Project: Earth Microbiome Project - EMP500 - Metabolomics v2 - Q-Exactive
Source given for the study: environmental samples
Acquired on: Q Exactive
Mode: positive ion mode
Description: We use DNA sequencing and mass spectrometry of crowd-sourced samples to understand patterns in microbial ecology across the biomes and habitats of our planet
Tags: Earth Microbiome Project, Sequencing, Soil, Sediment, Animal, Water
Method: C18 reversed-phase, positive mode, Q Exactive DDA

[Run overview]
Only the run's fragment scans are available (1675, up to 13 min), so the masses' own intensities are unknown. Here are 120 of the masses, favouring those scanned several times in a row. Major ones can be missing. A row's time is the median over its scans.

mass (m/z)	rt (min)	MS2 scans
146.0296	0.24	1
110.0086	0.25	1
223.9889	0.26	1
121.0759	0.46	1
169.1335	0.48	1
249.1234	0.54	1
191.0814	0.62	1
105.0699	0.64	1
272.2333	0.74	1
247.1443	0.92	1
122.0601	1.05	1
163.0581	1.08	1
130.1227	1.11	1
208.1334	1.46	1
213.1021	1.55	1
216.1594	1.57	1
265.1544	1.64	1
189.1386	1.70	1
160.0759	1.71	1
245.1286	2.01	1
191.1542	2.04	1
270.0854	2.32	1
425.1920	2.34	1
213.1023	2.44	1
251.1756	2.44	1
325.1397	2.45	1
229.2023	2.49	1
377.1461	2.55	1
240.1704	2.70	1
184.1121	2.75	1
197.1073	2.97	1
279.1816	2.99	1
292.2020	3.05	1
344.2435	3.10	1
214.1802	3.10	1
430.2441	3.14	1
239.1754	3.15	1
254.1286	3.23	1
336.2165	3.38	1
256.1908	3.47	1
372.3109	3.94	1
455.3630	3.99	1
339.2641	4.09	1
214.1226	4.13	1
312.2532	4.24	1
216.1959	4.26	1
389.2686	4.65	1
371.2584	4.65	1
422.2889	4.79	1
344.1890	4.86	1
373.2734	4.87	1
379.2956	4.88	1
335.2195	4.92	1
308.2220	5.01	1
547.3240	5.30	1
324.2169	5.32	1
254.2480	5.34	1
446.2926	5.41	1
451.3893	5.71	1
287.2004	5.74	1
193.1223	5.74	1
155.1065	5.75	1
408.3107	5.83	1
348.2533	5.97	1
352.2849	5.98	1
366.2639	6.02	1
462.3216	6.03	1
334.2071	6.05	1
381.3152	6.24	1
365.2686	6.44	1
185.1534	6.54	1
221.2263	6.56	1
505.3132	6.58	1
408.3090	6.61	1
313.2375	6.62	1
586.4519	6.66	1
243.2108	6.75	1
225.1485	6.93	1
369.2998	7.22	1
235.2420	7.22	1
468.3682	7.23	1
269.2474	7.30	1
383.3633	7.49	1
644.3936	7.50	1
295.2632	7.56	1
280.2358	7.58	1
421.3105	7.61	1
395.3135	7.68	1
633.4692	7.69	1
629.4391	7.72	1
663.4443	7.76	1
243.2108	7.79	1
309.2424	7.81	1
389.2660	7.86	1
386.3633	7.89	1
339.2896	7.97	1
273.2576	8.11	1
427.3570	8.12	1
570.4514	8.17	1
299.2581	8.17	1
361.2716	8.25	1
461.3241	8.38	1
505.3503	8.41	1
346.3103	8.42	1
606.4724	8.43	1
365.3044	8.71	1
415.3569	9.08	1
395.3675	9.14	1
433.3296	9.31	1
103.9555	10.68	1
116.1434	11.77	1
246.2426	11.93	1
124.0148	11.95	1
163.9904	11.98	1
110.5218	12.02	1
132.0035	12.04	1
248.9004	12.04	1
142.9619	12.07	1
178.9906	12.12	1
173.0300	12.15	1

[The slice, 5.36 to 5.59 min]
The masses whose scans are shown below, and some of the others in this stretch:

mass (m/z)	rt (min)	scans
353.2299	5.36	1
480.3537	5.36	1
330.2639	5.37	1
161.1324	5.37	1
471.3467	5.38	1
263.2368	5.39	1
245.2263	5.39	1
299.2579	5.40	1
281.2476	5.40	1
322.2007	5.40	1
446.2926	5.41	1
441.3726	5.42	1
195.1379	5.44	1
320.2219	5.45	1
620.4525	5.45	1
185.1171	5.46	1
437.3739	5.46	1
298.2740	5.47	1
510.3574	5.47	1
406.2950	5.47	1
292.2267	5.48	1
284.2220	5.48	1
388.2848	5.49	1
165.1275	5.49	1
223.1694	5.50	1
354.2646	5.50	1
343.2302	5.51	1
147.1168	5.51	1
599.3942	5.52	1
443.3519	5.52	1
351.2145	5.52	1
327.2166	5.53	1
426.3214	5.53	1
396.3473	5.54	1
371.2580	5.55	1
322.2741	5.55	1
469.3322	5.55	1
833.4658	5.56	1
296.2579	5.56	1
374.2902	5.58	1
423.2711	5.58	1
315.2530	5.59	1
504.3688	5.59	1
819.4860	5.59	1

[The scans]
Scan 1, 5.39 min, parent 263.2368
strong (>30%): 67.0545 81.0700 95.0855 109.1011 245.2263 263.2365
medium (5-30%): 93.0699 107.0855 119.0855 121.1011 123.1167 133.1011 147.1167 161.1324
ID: Assigned ions: 245.2263 C18H29+, 109.1011 C8H13+, 95.0855 C7H11+, 81.0700 C6H9+. Composition C18H31O+; not identified further. Class: Fatty Acyls.

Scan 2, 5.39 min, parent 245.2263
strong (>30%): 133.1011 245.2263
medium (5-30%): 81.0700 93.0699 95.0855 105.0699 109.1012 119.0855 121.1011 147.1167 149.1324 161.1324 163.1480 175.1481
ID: Peaks explained: 161.1324 C12H17+, 147.1167 C11H15+, 133.1011 C10H13+, 119.0855 C9H11+. Composition C18H29+; not identified further.

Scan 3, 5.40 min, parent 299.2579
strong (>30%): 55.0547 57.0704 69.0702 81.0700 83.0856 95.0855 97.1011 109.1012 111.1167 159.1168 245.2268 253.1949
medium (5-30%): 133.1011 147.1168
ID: Assigned product ions: 97.1011 C7H13+, 95.0855 C7H11+, 83.0856 C6H11+, 69.0702 C5H9+. Composition C18H35O3+; not identified further.

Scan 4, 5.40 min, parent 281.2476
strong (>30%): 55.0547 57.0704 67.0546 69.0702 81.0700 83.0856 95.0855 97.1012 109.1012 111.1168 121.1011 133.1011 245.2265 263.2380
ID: Assigned ions: 245.2265 C18H29+, 97.1012 C7H13+, 95.0855 C7H11+, 83.0856 C6H11+, 81.0700 C6H9+, 69.0702 C5H9+. Composition C18H33O2+; not identified further. Class: Fatty Acyls.

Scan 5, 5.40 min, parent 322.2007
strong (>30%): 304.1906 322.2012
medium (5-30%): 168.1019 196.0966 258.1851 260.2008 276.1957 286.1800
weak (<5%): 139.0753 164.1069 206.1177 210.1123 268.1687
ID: Assigned product ions: 304.1906 C18H26NO3+, 286.1800 C18H24NO2+, 276.1957 C17H26NO2+. C18H28NO4+; most likely C18H27NO4 as [M+H]+. No structure assigned.

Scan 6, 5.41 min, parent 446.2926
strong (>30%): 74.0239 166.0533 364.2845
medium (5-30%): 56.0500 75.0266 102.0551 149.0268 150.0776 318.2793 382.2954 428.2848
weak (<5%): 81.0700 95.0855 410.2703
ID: Ion formula probably C23H44NO5S+. A better scan would help confirm this.

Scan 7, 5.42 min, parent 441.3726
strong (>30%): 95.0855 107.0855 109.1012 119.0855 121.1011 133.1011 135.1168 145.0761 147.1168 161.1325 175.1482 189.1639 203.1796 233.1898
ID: Assigned product ions: 135.1168 C10H15+, 109.1012 C8H13+, 107.0855 C8H11+, 95.0855 C7H11+. Composition C30H49O2+; not identified further. Class: Prenol lipids.

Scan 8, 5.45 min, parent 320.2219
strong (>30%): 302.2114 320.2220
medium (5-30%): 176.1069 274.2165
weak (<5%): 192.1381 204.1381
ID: Fragments: 302.2114 C19H28NO2+, 274.2165 C18H28NO+. C19H30NO3+; most likely C19H29NO3 as [M+H]+. No structure assigned.

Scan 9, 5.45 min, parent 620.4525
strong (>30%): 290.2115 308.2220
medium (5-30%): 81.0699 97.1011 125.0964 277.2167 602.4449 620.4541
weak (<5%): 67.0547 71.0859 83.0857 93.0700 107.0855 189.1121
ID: Fragment formulas: 308.2220 C18H30NO3+, 290.2115 C18H28NO2+, 277.2167 C18H29O2+, 125.0964 C8H13O+, 97.1011 C7H13+, 81.0699 C6H9+. Ion formula probably C36H62NO7+.

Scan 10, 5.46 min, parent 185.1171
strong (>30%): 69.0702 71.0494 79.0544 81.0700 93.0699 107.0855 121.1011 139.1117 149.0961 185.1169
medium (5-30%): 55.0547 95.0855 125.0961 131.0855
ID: Peaks explained: 139.1117 C9H15O+, 93.0699 C7H9+, 71.0494 C4H7O+. Composition C10H17O3+; not identified further.

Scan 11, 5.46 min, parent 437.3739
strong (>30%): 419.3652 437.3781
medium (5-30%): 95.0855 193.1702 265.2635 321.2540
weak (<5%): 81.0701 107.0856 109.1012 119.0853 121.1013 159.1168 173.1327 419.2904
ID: Fragments with one fitting formula: 159.1168 C12H15+, 109.1012 C8H13+, 107.0856 C8H11+, 95.0855 C7H11+, 81.0701 C6H9+.

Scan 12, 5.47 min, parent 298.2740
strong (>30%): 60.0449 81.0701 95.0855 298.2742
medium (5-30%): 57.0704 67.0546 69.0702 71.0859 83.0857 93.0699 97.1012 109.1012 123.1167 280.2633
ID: Peaks explained: 95.0855 C7H11+, 60.0449 C2H6NO+. Composition C18H36NO2+; not identified further.

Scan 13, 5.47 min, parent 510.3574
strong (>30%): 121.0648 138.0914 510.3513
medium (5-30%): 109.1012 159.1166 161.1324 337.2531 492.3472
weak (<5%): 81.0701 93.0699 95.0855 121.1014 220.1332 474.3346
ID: Peaks explained: 492.3472 C32H46NO3+, 337.2531 C24H33O+, 138.0914 C8H12NO+, 121.0648 C8H9O+. C32H48NO4+; most likely C32H47NO4 as [M+H]+. No structure assigned. Class: Steroids and steroid derivatives.

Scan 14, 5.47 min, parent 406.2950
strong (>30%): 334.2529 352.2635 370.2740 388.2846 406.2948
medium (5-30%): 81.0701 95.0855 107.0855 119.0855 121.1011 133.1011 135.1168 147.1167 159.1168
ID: Peaks explained: 388.2846 C24H38NO3+, 370.2740 C24H36NO2+, 352.2635 C24H34NO+. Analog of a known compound (CC(CCC(=O)O)C1CCC2C3C(=O)C(O)C4CC(O)CCC4(C)C3CCC12C); mass difference -0.9840, +HN -O. That gives C24H39NO4 ([M+H]+). Suggests O replaced by NH (such as acid to amide). The scaffold is a hypothesis.

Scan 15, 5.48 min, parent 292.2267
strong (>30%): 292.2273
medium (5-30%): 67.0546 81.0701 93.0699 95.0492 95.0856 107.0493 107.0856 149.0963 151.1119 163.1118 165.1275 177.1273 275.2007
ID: Composition C18H30NO2+; not identified further.

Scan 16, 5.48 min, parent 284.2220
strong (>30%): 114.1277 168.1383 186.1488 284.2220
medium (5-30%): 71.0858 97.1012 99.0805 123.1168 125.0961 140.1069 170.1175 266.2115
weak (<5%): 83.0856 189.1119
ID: Peaks explained: 186.1488 C10H20NO2+, 168.1383 C10H18NO+, 114.1277 C7H16N+. Composition C16H30NO3+; not identified further.

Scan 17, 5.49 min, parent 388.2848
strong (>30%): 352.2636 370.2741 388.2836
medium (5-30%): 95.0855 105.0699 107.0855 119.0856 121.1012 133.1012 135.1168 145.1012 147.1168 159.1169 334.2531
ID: Elutes with scan 14, and the two masses fit one molecule, C24H39NO4, as [M+H]+ there and [M+H-H2O]+ here. That would make the ion C24H38NO3+.

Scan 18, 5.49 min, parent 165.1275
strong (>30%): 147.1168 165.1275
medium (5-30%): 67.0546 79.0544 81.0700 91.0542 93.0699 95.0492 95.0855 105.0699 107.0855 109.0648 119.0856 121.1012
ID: Fragments: 147.1168 C11H15+, 119.0856 C9H11+, 105.0699 C8H9+, 81.0700 C6H9+. Composition C11H17O+; not identified further. Class: Organooxygen compounds.

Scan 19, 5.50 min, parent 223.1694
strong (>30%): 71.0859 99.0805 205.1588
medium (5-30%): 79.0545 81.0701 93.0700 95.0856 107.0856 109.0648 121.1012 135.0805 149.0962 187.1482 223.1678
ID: Peaks explained: 205.1588 C14H21O+, 99.0805 C6H11O+, 71.0859 C5H11+. Composition C14H23O2+; not identified further.

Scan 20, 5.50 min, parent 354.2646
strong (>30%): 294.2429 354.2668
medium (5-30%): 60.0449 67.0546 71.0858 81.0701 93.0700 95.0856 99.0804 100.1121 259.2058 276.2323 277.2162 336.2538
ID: Assigned product ions: 336.2538 C20H34NO3+, 294.2429 C18H32NO2+, 277.2162 C18H29O2+, 276.2323 C18H30NO+, 100.1121 C6H14N+, 93.0700 C7H9+. Composition C20H36NO4+; not identified further.

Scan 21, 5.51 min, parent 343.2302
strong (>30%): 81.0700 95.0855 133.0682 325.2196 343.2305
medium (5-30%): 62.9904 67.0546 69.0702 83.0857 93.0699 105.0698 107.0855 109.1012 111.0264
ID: Neutral losses: H2O to 325.2196. Fragments: 325.2196 C19H33O2S+, 133.0682 C6H13OS+, 95.0855 C7H11+, 81.0700 C6H9+. Ion formula probably C19H35O3S+.

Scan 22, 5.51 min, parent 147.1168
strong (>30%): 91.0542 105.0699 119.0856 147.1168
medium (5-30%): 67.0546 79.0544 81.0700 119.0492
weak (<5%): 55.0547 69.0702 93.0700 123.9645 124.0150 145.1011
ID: Fragments: 119.0856 C9H11+, 105.0699 C8H9+, 91.0542 C7H7+, 67.0546 C5H7+. Composition C11H15+; not identified further.

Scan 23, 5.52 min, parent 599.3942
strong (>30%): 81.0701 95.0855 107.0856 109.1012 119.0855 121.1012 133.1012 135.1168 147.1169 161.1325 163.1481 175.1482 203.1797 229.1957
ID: Fragments: 135.1168 C10H15+, 109.1012 C8H13+, 107.0856 C8H11+, 95.0855 C7H11+. [M+H-2H2O]+ of C36H58O9; a weak lead is soyasapogenol B 3-O-beta-glucuronide, CC1(C)CC(O)C2(C)CCC3(C)C(=CCC4C5(C)CCC(OC6OC(C(=O)O)C(O)C(O)C6O)C(C)(CO)C5CCC43C)C2C1 or something close to it.
Structure candidates for C36H58O9 [M+H-2H2O]+, most likely first:
- soyasapogenol B 3-O-beta-glucuronide, CC1(C)CC(O)C2(C)CCC3(C)C(=CCC4C5(C)CCC(OC6OC(C(=O)O)C(O)C(O)C6O)C(C)(CO)C5CCC43C)C2C1, p=24%
- not listed, p=76%

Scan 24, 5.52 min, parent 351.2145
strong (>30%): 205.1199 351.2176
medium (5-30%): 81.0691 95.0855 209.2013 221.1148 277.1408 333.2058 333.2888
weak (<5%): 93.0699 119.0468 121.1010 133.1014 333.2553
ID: Ion formula probably C18H32NaO5+. This ion alone may not settle the call.

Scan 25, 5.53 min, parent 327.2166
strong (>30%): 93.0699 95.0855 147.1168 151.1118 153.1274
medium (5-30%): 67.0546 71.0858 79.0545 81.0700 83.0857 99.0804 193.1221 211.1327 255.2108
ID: Peaks explained: 153.1274 C10H17O+, 147.1168 C11H15+. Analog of FA 18:3;O; mass difference +31.9898, +O2. Ion C18H31O5+, neutral C18H30O5. Most simply two more oxygens, position undetermined. The link is tentative.

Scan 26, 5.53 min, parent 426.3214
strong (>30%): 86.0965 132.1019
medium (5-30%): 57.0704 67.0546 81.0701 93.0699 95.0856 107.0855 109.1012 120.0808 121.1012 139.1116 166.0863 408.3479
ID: Fragment formulas: 166.0863 C9H12NO2+, 132.1019 C6H14NO2+, 120.0808 C8H10N+, 95.0856 C7H11+, 86.0965 C5H12N+, 81.0701 C6H9+. Composition C24H44NO5+; not identified further. Class: Carboxylic acids and derivatives.

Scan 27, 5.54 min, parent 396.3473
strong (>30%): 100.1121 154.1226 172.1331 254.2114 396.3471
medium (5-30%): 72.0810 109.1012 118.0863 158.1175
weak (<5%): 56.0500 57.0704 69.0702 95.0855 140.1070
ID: Assigned product ions: 254.2114 C15H28NO2+, 172.1331 C9H18NO2+, 100.1121 C6H14N+. Composition C24H46NO3+; not identified further.

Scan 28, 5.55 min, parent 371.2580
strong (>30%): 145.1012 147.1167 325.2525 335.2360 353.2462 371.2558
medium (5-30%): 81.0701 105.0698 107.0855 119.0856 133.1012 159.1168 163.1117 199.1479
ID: Neutral losses: 2 H2O to 335.2360, CH2O2 to 325.2525. Fragments with one fitting formula: 159.1168 C12H15+, 147.1167 C11H15+, 145.1012 C11H13+, 133.1012 C10H13+, 107.0855 C8H11+.

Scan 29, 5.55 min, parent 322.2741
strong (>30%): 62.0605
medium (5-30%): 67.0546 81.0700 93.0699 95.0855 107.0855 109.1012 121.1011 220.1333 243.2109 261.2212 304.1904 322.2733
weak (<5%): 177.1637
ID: Fragment formulas: 95.0855 C7H11+, 81.0700 C6H9+, 67.0546 C5H7+, 62.0605 C2H8NO+. Tentatively the lipid NAE 18:3 (C20H35NO2, [M+H]+).

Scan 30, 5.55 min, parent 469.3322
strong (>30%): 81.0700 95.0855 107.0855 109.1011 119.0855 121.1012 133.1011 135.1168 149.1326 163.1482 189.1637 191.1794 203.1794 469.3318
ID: Assigned product ions: 189.1637 C14H21+, 135.1168 C10H15+, 95.0855 C7H11+. C30H45O4+; most likely C30H44O4 as [M+H]+. No structure assigned. Class: Prenol lipids.

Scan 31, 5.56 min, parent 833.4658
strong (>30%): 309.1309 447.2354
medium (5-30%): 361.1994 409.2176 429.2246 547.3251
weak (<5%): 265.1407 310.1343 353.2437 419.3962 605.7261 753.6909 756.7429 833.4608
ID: C43H70NaO14+; most likely C43H70O14 as [M+Na]+. No structure assigned.

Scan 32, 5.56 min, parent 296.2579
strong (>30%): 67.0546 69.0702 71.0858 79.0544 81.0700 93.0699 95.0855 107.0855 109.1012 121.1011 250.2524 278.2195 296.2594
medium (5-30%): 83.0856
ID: Neutral losses: CH2O2 to 250.2524. Assigned ions: 250.2524 C17H32N+, 95.0855 C7H11+, 93.0699 C7H9+, 81.0700 C6H9+, 69.0702 C5H9+, 67.0546 C5H7+. Ion formula probably C18H34NO2+.
Structure candidates for C18H33NO2 [M+H]+, most likely first:
- 2-aminooctadeca-9,12-dienoic acid, CCCCCC=CCC=CCCCCCCC(N)C(=O)O, p=6%
- not listed, p=94%

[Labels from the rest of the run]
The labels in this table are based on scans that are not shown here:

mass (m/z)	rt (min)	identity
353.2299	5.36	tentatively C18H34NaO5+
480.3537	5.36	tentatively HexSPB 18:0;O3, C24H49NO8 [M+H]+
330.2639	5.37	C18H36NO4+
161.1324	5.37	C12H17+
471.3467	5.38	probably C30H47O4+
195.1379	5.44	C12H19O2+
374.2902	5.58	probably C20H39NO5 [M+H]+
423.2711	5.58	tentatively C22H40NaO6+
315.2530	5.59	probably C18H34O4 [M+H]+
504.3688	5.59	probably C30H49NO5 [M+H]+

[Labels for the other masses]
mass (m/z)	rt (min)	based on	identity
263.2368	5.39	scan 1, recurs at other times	C18H31O+ (perhaps background, or a peak's tail)
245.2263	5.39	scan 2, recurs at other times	C18H29+ (perhaps background, or a peak's tail)
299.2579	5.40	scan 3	C18H35O3+
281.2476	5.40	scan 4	C18H33O2+
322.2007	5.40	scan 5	probably C18H27NO4 [M+H]+
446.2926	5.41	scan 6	tentatively C23H44NO5S+
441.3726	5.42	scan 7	C30H49O2+
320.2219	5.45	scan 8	probably C19H29NO3 [M+H]+
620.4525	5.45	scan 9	tentatively C36H62NO7+
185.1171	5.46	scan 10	C10H17O3+
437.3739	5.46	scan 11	not assigned
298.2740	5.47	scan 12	C18H36NO2+
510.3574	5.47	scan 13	probably C32H47NO4 [M+H]+
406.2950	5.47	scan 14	probably C24H39NO4 [M+H]+
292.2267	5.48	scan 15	C18H30NO2+
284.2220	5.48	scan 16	C16H30NO3+
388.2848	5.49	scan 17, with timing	probably [M+H-H2O]+ of the molecule that gives 406.2950 (C24H39NO4)
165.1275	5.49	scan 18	C11H17O+
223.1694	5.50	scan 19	C14H23O2+
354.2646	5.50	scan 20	C20H36NO4+
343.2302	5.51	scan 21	tentatively C19H35O3S+
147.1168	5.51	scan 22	C11H15+
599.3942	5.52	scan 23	tentatively soyasapogenol B 3-O-beta-glucuronide or an isomer, C36H58O9 [M+H-2H2O]+
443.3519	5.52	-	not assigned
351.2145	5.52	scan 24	tentatively C18H32NaO5+
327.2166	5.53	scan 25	C18H31O5+
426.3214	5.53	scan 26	C24H44NO5+
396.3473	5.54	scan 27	C24H46NO3+
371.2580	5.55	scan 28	not assigned
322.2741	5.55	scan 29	tentatively NAE 18:3, C20H35NO2 [M+H]+
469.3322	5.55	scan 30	probably C30H44O4 [M+H]+
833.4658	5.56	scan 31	probably C43H70O14 [M+Na]+
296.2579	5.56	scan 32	tentatively C18H34NO2+
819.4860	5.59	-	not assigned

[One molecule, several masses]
- At 5.47 min, 2 masses probably come from one molecule, C24H39NO4: 406.2950 [M+H]+ and 388.2848 [M+H-H2O]+.